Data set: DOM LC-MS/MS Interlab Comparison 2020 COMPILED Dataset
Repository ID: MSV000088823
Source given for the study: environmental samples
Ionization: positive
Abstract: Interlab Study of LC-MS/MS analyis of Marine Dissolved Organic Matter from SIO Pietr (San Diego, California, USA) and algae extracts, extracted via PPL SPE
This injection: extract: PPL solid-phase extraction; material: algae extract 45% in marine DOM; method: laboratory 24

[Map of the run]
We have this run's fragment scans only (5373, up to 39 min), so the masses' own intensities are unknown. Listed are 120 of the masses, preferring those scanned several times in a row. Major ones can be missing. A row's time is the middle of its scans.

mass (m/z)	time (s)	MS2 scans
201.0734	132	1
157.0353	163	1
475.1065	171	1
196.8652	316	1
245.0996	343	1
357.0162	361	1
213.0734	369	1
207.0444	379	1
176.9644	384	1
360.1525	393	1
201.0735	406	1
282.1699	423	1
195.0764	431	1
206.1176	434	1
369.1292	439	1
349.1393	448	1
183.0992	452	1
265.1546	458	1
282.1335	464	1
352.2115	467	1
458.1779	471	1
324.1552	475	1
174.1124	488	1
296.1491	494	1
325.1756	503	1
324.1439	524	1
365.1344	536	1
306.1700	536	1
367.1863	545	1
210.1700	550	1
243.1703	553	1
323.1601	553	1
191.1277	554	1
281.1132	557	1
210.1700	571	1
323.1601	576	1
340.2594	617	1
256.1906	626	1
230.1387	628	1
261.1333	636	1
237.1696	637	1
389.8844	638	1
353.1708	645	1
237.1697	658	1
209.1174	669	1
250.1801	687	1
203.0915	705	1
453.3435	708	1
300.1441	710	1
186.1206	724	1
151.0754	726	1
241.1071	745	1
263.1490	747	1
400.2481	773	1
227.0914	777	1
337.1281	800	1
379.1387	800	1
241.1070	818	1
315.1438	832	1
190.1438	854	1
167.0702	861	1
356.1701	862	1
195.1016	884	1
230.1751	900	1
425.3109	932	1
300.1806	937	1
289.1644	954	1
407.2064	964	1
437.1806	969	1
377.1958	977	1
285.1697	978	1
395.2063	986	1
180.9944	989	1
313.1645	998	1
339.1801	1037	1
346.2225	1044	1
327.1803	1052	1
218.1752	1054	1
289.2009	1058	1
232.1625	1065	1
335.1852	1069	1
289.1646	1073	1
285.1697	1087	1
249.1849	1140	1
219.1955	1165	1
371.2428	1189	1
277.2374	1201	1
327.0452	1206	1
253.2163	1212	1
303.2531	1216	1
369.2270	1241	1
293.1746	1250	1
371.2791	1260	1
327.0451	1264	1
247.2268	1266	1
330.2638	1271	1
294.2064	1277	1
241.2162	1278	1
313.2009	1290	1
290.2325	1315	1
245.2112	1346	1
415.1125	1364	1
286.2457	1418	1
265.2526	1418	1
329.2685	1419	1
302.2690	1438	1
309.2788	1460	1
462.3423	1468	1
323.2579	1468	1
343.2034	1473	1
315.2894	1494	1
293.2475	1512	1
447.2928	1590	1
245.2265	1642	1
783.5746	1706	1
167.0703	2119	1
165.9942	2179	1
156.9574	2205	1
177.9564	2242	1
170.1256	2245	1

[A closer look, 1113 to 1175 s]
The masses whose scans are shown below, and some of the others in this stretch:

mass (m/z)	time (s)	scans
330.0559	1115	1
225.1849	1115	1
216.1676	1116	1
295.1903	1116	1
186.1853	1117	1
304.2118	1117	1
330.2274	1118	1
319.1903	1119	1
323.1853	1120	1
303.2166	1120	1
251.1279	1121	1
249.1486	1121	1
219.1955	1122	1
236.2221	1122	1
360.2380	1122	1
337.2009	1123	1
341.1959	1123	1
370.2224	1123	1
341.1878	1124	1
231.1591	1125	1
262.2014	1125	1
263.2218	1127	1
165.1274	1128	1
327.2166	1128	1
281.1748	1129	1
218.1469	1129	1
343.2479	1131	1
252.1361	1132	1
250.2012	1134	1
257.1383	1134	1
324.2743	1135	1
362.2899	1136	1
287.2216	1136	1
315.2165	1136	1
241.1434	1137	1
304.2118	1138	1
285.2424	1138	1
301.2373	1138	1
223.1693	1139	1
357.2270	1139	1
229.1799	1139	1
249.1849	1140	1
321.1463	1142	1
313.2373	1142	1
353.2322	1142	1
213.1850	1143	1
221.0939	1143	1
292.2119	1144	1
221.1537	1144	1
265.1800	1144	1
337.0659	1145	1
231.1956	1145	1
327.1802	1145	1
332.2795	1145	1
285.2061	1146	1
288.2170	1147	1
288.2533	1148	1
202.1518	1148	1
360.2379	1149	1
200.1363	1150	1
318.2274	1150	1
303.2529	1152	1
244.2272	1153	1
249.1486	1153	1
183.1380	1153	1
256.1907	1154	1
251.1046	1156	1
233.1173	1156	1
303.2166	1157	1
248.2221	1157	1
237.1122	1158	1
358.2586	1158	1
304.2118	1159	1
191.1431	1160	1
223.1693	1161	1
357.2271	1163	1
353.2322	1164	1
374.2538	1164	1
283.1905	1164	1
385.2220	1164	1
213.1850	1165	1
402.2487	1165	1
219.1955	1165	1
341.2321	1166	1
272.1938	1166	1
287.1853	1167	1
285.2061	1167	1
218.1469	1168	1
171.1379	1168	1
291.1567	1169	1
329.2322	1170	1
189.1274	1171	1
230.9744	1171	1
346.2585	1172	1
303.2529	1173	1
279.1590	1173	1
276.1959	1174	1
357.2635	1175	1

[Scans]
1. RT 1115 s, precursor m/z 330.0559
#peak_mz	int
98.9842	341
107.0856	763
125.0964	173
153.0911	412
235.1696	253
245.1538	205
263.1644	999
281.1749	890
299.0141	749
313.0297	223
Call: Neutral losses: NH3 to 313.0297, CH5N to 299.0141. Fragments with one fitting formula: 125.0964 C8H13O+, 107.0856 C8H11+.

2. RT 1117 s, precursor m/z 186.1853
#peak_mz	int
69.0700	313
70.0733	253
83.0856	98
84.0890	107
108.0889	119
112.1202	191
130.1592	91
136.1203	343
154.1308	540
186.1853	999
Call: Ion C11H24NO+, likely [M+H]+ of C11H23NO; structure open. Some main peaks are unassigned, so the spectrum may be mixed.

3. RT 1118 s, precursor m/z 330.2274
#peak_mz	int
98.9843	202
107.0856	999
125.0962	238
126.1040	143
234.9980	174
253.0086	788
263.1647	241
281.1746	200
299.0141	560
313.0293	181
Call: Ion C17H32NO5+, likely [M+NH4]+ of C17H28O5; structure open.

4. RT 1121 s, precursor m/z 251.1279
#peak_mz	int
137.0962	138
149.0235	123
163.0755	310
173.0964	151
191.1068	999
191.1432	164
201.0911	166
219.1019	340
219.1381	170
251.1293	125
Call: Ion C14H19O4+, likely [M+H]+ of C14H18O4; structure open.
Peak assignments:
- 251.1293 precursor
- 219.1019 C13H15O3+ (loss of CH4O)
- 201.0911 C13H13O2+
- 191.1068 C12H15O2+ (loss of C2H4O2)
- 173.0964 C12H13O+ (loss of C2H6O3)
- 163.0755 C10H11O2+ (loss of C4H8O2)
- 149.0235 C8H5O3+
- 137.0962 C9H13O+

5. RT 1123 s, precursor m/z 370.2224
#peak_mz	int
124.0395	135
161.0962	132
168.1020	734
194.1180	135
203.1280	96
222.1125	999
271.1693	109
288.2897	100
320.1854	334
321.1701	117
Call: Ion formula probably C19H32NO6+.
Peak assignments:
- 321.1701 C18H25O5+
- 320.1854 C18H26NO4+
- 271.1693 C18H23O2+
- 222.1125 C12H16NO3+
- 203.1280 C10H19O4+
- 194.1180 C11H16NO2+
- 168.1020 C9H14NO2+
- 161.0962 C11H13O+
- 124.0395 C6H6NO2+

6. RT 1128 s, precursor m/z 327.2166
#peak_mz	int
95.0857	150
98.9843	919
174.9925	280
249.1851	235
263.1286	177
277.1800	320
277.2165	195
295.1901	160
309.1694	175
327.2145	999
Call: Neutral losses: CH4O to 295.1901. Fragments with one fitting formula: 95.0857 C7H11+.

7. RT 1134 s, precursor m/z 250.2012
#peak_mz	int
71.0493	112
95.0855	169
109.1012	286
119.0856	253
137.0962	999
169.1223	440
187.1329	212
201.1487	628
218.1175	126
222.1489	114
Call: [M+NH4]+ of C12H24O4; a weak lead is methyl 9,9-dimethoxynonanoate, COC(=O)CCCCCCCC(OC)OC or something close to it.
Peak assignments:
- 201.1487 C11H21O3+
- 187.1329 C10H19O3+
- 169.1223 C10H17O2+
- 137.0962 C9H13O+
- 119.0856 C9H11+
- 109.1012 C8H13+
- 95.0855 C7H11+
- 71.0493 C4H7O+
Chance of each structure for C12H24O4 [M+NH4]+:
- 16% methyl 9,9-dimethoxynonanoate, COC(=O)CCCCCCCC(OC)OC
- 84% not listed

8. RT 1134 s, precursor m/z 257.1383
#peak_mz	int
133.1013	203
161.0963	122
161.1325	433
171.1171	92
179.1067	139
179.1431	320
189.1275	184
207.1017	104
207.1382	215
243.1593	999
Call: Ion formula C13H21O5+; adduct and structure open. Another ion of the same compound would help confirm this.

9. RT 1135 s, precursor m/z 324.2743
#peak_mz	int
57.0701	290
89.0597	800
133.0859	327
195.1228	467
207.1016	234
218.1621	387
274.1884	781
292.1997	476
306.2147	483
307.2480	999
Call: Ion C16H38NO5+, likely [M+NH4]+ of C16H34O5; structure open.

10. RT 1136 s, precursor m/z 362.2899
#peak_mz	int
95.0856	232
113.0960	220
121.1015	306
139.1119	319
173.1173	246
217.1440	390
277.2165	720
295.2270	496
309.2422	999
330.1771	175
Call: Tentatively the lipid FA 18:1;O3 methyl ester (C19H36O5, [M+NH4]+).
Peak assignments:
- 309.2422 C19H33O3+ (loss of 2 H2O + NH3)
- 295.2270 C18H31O3+
- 277.2165 C18H29O2+
- 217.1440 C11H21O4+
- 173.1173 C9H17O3+
- 139.1119 C9H15O+
- 121.1015 C9H13+
- 113.0960 C7H13O+
- 95.0856 C7H11+

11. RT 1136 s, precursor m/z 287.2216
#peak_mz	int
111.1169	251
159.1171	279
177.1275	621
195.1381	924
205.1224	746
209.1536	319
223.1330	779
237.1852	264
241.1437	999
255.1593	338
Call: Ion formula C16H31O4+; adduct and structure open. This scan alone may not settle the call.

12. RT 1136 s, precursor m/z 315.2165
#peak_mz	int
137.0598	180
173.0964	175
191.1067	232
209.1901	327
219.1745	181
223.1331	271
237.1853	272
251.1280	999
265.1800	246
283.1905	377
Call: Ion C17H31O5+, likely [M+H]+ of C17H30O5; structure open. This scan alone may not settle the call.
Peak assignments:
- 283.1905 C16H27O4+ (loss of CH4O)
- 265.1800 C16H25O3+
- 237.1853 C15H25O2+ (loss of C2H6O3)
- 219.1745 C15H23O+
- 209.1901 C14H25O+
- 173.0964 C12H13O+
- 137.0598 C8H9O2+

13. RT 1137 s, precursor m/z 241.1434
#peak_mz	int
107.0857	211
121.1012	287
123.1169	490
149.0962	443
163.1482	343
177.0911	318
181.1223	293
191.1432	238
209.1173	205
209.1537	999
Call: Ion formula C13H21O4+; adduct and structure open.
Peak assignments:
- 209.1173 C12H17O3+ (loss of CH4O)
- 181.1223 C11H17O2+ (loss of C2H4O2)
- 177.0911 C11H13O2+
- 163.1482 C12H19+ (loss of CH2O4)
- 149.0962 C10H13O+ (loss of C3H8O3)
- 123.1169 C9H15+
- 121.1012 C9H13+
- 107.0857 C8H11+

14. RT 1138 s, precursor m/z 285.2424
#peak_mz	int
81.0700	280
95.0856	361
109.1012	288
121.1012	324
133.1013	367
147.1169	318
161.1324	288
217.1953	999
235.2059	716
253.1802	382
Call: Ion formula C17H33O3+; adduct and structure open.
Peak assignments:
- 235.2059 C16H27O+
- 217.1953 C16H25+
- 147.1169 C11H15+
- 133.1013 C10H13+
- 121.1012 C9H13+
- 109.1012 C8H13+
- 95.0856 C7H11+
- 81.0700 C6H9+

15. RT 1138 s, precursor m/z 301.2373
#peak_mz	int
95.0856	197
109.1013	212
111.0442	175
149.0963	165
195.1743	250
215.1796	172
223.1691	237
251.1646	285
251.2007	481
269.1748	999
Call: Ion formula probably C17H33O4+.
Peak assignments:
- 251.2007 C16H27O2+
- 223.1691 C14H23O2+
- 215.1796 C16H23+
- 195.1743 C13H23O+
- 149.0963 C10H13O+
- 111.0442 C6H7O2+
- 109.1013 C8H13+
- 95.0856 C7H11+

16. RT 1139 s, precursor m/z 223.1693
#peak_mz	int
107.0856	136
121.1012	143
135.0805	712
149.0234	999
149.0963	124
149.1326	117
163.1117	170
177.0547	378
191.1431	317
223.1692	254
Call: Ion formula C14H23O2+; adduct and structure open.
Peak assignments:
- 223.1692 precursor
- 191.1431 C13H19O+ (loss of CH4O)
- 163.1117 C11H15O+ (loss of C3H8O)
- 149.1326 C11H17+ (loss of C3H6O2)
- 149.0963 C10H13O+ (loss of C4H10O)
- 135.0805 C9H11O+ (loss of C5H12O)
- 121.1012 C9H13+
- 107.0856 C8H11+

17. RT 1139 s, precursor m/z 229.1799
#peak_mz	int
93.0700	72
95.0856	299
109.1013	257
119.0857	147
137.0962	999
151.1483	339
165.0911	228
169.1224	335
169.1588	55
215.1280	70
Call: Ion C13H25O3+, likely [M+H]+ of C13H24O3; structure open.
Peak assignments:
- 169.1588 C11H21O+ (loss of C2H4O2)
- 169.1224 C10H17O2+ (loss of C3H8O)
- 151.1483 C11H19+ (loss of C2H6O3)
- 119.0857 C9H11+
- 109.1013 C8H13+
- 95.0856 C7H11+
- 93.0700 C7H9+

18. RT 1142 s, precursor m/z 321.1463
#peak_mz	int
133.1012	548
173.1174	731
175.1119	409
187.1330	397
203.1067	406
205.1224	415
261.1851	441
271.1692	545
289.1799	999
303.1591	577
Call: Fragments with one fitting formula: 173.1174 C9H17O3+, 133.1012 C10H13+.

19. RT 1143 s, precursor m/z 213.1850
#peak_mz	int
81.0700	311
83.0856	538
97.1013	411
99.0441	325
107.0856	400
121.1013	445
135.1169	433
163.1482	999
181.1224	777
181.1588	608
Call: Ion C13H25O2+, likely [M+H]+ of C13H24O2; structure open.
Peak assignments:
- 181.1588 C12H21O+ (loss of CH4O)
- 163.1482 C12H19+
- 135.1169 C10H15+
- 107.0856 C8H11+
- 99.0441 C5H7O2+
- 97.1013 C7H13+
- 83.0856 C6H11+
- 81.0700 C6H9+

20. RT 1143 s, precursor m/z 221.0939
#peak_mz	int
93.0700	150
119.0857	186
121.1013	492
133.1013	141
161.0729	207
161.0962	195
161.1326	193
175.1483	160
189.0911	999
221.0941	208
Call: Neutral losses: C2H4O2 to 161.0729. Fragments with one fitting formula: 133.1013 C10H13+, 121.1013 C9H13+, 119.0857 C9H11+, 93.0700 C7H9+.

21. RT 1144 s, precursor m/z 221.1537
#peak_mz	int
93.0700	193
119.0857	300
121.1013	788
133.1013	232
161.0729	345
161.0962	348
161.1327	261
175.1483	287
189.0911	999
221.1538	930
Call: Ion formula C14H21O2+; adduct and structure open.
Peak assignments:
- 221.1538 precursor
- 175.1483 C13H19+ (loss of CH2O2)
- 161.1327 C12H17+ (loss of C2H4O2)
- 161.0962 C11H13O+ (loss of C3H8O)
- 133.1013 C10H13+ (loss of C4H8O2)
- 121.1013 C9H13+
- 119.0857 C9H11+
- 93.0700 C7H9+

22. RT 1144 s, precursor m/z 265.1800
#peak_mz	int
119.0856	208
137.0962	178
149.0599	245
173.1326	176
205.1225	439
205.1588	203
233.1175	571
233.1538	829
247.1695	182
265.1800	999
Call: Ion C16H25O3+, likely [M+H]+ of C16H24O3; structure open.
Peak assignments:
- 265.1800 precursor
- 247.1695 C16H23O2+ (loss of H2O)
- 233.1538 C15H21O2+ (loss of CH4O)
- 205.1588 C14H21O+ (loss of C2H4O2)
- 205.1225 C13H17O2+ (loss of C3H8O)
- 173.1326 C13H17+ (loss of C3H8O3)
- 149.0599 C9H9O2+
- 137.0962 C9H13O+
- 119.0856 C9H11+

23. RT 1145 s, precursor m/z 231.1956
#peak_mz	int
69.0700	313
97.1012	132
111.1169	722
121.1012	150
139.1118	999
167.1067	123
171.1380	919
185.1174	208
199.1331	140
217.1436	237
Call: Ion C13H27O3+, likely [M+H]+ of C13H26O3; structure open.
Peak assignments:
- 171.1380 C10H19O2+ (loss of C3H8O)
- 121.1012 C9H13+
- 111.1169 C8H15+
- 97.1012 C7H13+
- 69.0700 C5H9+

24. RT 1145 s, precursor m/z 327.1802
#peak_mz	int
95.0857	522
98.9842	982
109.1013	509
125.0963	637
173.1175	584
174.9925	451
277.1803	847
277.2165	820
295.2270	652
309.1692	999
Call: Ion C17H27O6+, likely [M+H]+ of C17H26O6; structure open.
Peak assignments:
- 309.1692 C17H25O5+ (loss of H2O)
- 173.1175 C9H17O3+
- 125.0963 C8H13O+
- 109.1013 C8H13+
- 95.0857 C7H11+

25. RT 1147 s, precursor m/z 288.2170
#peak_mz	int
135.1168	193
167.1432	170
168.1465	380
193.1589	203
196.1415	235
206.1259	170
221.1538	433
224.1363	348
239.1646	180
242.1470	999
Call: Ion C15H30NO4+, likely [M+NH4]+ of C15H26O4; structure open. Some main peaks are unassigned, so the spectrum may be mixed.

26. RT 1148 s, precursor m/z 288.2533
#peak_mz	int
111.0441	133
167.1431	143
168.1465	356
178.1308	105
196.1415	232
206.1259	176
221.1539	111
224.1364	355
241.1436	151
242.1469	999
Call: Ion formula C16H34NO3+; adduct and structure open. This scan alone may not settle the call. Some main peaks are unassigned, so the spectrum may be mixed.

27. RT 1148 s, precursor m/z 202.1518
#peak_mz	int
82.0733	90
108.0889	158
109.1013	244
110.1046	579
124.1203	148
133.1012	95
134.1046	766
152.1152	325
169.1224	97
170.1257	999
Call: Ion formula C11H21O3+; adduct and structure open. The selected precursor is its M+1 isotope peak.

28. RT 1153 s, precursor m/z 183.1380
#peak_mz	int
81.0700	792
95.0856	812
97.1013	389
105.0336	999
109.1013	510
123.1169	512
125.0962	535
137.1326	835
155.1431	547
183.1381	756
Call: Ion formula C11H19O2+; adduct and structure open. Possibly formed in the source.
Peak assignments:
- 183.1381 precursor
- 155.1431 C10H19O+ (loss of CO)
- 137.1326 C10H17+ (loss of CH2O2)
- 125.0962 C8H13O+ (loss of C3H6O)
- 123.1169 C9H15+ (loss of C2H4O2)
- 109.1013 C8H13+ (loss of C3H6O2)
- 97.1013 C7H13+ (loss of C4H6O2)
- 95.0856 C7H11+ (loss of C4H8O2)
- 81.0700 C6H9+

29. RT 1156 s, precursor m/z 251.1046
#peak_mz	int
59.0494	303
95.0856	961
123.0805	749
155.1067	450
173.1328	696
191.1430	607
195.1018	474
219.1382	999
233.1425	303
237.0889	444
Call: Ion formula probably C12H20KO3+. Another ion of the same compound would help confirm this.
Peak assignments:
- 237.0889 C11H18KO3+ (loss of CH2)
- 155.1067 C9H15O2+ (loss of C3H5KO)
- 123.0805 C8H11O+
- 95.0856 C7H11+
- 59.0494 C3H7O+

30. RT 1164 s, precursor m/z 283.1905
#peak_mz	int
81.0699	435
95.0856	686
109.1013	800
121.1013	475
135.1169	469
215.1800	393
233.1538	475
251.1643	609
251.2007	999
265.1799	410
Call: Ion formula C16H27O4+; adduct and structure open.
Peak assignments:
- 265.1799 C16H25O3+ (loss of H2O)
- 251.1643 C15H23O3+ (loss of CH4O)
- 233.1538 C15H21O2+
- 135.1169 C10H15+
- 121.1013 C9H13+
- 109.1013 C8H13+
- 95.0856 C7H11+
- 81.0699 C6H9+

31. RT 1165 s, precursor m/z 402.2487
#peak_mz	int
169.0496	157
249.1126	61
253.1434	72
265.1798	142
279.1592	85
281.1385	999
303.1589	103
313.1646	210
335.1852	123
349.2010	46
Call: Ion C20H36NO7+, likely [M+NH4]+ of C20H32O7; structure open. Some main peaks are unassigned, so the spectrum may be mixed.

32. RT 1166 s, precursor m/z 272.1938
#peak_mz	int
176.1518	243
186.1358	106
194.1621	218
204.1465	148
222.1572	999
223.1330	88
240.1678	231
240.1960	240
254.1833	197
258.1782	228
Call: Neutral losses: H2O to 254.1833, CH4O to 240.1678.

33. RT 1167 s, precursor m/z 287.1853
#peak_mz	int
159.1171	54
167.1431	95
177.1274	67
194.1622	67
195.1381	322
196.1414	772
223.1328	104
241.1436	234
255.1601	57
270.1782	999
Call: Ion C15H27O5+, likely [M+H]+ of C15H26O5; structure open. Some main peaks are unassigned, so the spectrum may be mixed.

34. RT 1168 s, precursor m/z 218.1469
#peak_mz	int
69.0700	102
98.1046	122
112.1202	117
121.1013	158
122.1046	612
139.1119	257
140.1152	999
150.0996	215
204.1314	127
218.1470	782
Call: Ion formula C11H21O4+; adduct and structure open. The selected precursor is its M+1 isotope peak.

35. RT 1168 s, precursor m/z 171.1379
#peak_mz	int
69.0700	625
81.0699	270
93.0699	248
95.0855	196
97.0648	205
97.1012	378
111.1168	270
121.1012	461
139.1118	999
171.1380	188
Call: Tentatively the lipid FA 9:1 methyl ester (C10H18O2, [M+H]+).
Peak assignments:
- 171.1380 precursor
- 139.1118 C9H15O+ (loss of CH4O)
- 121.1012 C9H13+
- 111.1168 C8H15+ (loss of C2H4O2)
- 97.1012 C7H13+ (loss of C3H6O2)
- 97.0648 C6H9O+ (loss of C4H10O)
- 95.0855 C7H11+ (loss of C3H8O2)
- 93.0699 C7H9+
- 81.0699 C6H9+ (loss of C4H10O2)
- 69.0700 C5H9+

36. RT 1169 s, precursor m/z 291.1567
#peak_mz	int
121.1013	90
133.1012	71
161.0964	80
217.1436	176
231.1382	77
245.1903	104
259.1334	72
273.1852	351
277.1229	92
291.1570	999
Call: Ion formula probably C15H24NaO4+. Another ion of the same compound would help confirm this.
Peak assignments:
- 291.1570 precursor
- 231.1382 C15H19O2+
- 217.1436 C11H21O4+ (loss of C4H3Na)
- 161.0964 C11H13O+
- 133.1012 C10H13+
- 121.1013 C9H13+

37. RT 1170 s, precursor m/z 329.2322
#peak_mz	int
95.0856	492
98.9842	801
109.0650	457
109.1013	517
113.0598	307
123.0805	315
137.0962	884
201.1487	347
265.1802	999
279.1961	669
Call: Ion C18H33O5+, likely [M+H]+ of C18H32O5; structure open.
Peak assignments:
- 279.1961 C17H27O3+
- 265.1802 C16H25O3+
- 201.1487 C11H21O3+
- 137.0962 C9H13O+
- 123.0805 C8H11O+
- 113.0598 C6H9O2+
- 109.1013 C8H13+
- 109.0650 C7H9O+
- 95.0856 C7H11+

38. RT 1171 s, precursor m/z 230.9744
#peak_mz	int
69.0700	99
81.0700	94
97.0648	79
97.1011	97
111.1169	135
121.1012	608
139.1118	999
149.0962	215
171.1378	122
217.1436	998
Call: No annotation.

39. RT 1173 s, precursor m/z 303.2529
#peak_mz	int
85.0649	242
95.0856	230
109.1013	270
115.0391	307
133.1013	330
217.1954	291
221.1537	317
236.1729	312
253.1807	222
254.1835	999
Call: Ion formula probably C17H35O4+.
Peak assignments:
- 217.1954 C16H25+
- 133.1013 C10H13+
- 115.0391 C5H7O3+
- 109.1013 C8H13+
- 95.0856 C7H11+
- 85.0649 C5H9O+

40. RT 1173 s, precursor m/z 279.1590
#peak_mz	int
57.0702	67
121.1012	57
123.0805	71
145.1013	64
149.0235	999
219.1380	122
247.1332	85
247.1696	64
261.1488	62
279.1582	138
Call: Ion C16H23O4+, likely [M+H]+ of C16H22O4; structure open.
Peak assignments:
- 279.1582 precursor
- 261.1488 C16H21O3+ (loss of H2O)
- 247.1332 C15H19O3+ (loss of CH4O)
- 219.1380 C14H19O2+ (loss of C2H4O2)
- 149.0235 C8H5O3+
- 145.1013 C11H13+
- 123.0805 C8H11O+
- 121.1012 C9H13+
- 57.0702 C4H9+

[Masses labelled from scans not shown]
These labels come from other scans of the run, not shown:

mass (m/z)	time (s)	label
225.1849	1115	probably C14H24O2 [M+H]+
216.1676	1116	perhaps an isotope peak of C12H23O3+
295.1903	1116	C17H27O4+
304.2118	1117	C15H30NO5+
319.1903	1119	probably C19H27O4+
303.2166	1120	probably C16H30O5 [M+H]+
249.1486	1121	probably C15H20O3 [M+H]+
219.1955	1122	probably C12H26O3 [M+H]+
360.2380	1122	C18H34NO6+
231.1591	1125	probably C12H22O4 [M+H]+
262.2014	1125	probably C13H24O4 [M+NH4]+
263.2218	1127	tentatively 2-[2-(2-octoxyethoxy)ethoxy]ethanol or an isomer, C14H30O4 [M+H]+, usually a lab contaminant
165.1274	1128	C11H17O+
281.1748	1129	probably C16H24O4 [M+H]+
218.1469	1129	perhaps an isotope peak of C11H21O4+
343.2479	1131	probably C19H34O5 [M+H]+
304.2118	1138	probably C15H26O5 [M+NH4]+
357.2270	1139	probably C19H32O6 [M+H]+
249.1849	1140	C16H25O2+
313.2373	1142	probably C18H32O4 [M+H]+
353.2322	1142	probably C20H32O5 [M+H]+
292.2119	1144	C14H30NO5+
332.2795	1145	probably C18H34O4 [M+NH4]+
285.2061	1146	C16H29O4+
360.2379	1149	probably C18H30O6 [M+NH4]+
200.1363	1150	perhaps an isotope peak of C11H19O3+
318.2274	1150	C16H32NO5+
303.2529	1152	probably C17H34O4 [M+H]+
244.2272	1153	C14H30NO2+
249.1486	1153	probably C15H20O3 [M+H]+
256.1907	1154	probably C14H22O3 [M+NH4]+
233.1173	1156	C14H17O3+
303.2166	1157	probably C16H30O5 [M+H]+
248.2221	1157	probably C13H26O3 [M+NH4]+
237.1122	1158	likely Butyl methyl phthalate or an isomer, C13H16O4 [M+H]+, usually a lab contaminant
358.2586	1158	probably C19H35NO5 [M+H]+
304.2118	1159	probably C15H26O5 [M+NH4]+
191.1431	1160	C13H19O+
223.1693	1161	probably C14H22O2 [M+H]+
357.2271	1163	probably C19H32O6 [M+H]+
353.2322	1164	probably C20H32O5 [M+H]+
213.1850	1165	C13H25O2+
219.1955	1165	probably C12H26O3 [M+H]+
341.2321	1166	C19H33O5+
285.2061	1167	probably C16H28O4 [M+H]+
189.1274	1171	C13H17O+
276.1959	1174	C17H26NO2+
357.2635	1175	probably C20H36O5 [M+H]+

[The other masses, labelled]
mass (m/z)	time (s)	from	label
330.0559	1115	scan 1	unlabelled
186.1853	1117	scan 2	probably C11H23NO [M+H]+ (the spectrum may be mixed)
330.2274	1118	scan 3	probably C17H28O5 [M+NH4]+
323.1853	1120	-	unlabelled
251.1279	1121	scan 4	probably C14H18O4 [M+H]+
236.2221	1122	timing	probably [M+NH4]+ of the molecule that gives 219.1955 (C12H26O3)
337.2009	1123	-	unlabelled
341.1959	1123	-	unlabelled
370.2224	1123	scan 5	tentatively C19H32NO6+
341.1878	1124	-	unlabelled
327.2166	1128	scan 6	unlabelled
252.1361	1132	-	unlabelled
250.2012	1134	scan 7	tentatively methyl 9,9-dimethoxynonanoate or an isomer, C12H24O4 [M+NH4]+
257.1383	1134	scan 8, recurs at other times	probably C13H21O5+ (perhaps background, or a peak's tail)
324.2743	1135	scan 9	probably C16H34O5 [M+NH4]+
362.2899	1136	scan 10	tentatively FA 18:1;O3 methyl ester, C19H36O5 [M+NH4]+
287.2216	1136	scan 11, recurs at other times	probably C16H31O4+ (perhaps background, or a peak's tail)
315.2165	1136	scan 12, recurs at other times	probably C17H30O5 [M+H]+ (perhaps background, or a peak's tail)
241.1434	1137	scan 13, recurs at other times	C13H21O4+ (perhaps background, or a peak's tail)
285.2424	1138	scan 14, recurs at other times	C17H33O3+ (perhaps background, or a peak's tail)
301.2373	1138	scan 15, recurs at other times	tentatively C17H33O4+ (perhaps background, or a peak's tail)
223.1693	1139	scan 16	C14H23O2+
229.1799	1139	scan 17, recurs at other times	probably C13H24O3 [M+H]+ (perhaps background, or a peak's tail)
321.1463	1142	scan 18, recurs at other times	unlabelled (perhaps background, or a peak's tail)
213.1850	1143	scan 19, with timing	probably [M+H-H2O]+ of the molecule that gives 231.1956 (C13H26O3)
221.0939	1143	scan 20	unlabelled
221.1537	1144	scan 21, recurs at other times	C14H21O2+ (perhaps background, or a peak's tail)
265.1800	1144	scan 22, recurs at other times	probably C16H24O3 [M+H]+ (perhaps background, or a peak's tail)
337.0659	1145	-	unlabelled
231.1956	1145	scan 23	probably C13H26O3 [M+H]+
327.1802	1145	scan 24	probably C17H26O6 [M+H]+
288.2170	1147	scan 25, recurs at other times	probably C15H26O4 [M+NH4]+ (the spectrum may be mixed) (perhaps background, or a peak's tail)
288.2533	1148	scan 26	probably C16H34NO3+ (the spectrum may be mixed)
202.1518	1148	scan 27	perhaps an isotope peak of C11H21O3+
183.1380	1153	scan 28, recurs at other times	C11H19O2+ (perhaps background, or a peak's tail)
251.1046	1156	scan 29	tentatively C12H20KO3+
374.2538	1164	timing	probably [M+NH4]+ of the molecule that gives 357.2271 (C19H32O6)
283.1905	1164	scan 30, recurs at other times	C16H27O4+ (perhaps background, or a peak's tail)
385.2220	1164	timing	probably [M+H]+ of the molecule that gives 402.2487 (C20H32O7)
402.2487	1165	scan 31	probably C20H32O7 [M+NH4]+ (the spectrum may be mixed)
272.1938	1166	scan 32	unlabelled
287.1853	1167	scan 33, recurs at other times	probably C15H26O5 [M+H]+ (the spectrum may be mixed) (perhaps background, or a peak's tail)
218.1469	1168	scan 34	perhaps an isotope peak of C11H21O4+
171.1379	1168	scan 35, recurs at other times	tentatively FA 9:1 methyl ester, C10H18O2 [M+H]+ (perhaps background, or a peak's tail)
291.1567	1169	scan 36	tentatively C15H24NaO4+
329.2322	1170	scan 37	probably C18H32O5 [M+H]+
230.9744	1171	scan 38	unlabelled
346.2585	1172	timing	probably [M+NH4]+ of the molecule that gives 329.2322 (C18H32O5)
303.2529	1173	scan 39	tentatively C17H35O4+
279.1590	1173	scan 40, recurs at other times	probably C16H22O4 [M+H]+ (perhaps background, or a peak's tail)

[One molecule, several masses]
- At 1122 s, 2 masses probably come from one molecule, C12H26O3: 219.1955 [M+H]+ and 236.2221 [M+NH4]+.
- At 1145 s, 2 masses probably come from one molecule, C13H26O3: 231.1956 [M+H]+ and 213.1850 [M+H-H2O]+.
- At 1163 s, 2 masses probably come from one molecule, C19H32O6: 357.2271 [M+H]+ and 374.2538 [M+NH4]+.
- At 1165 s, 2 masses probably come from one molecule, C20H32O7: 402.2487 [M+NH4]+ and 385.2220 [M+H]+.
- At 1170 s, 2 masses probably come from one molecule, C18H32O5: 329.2322 [M+H]+ and 346.2585 [M+NH4]+.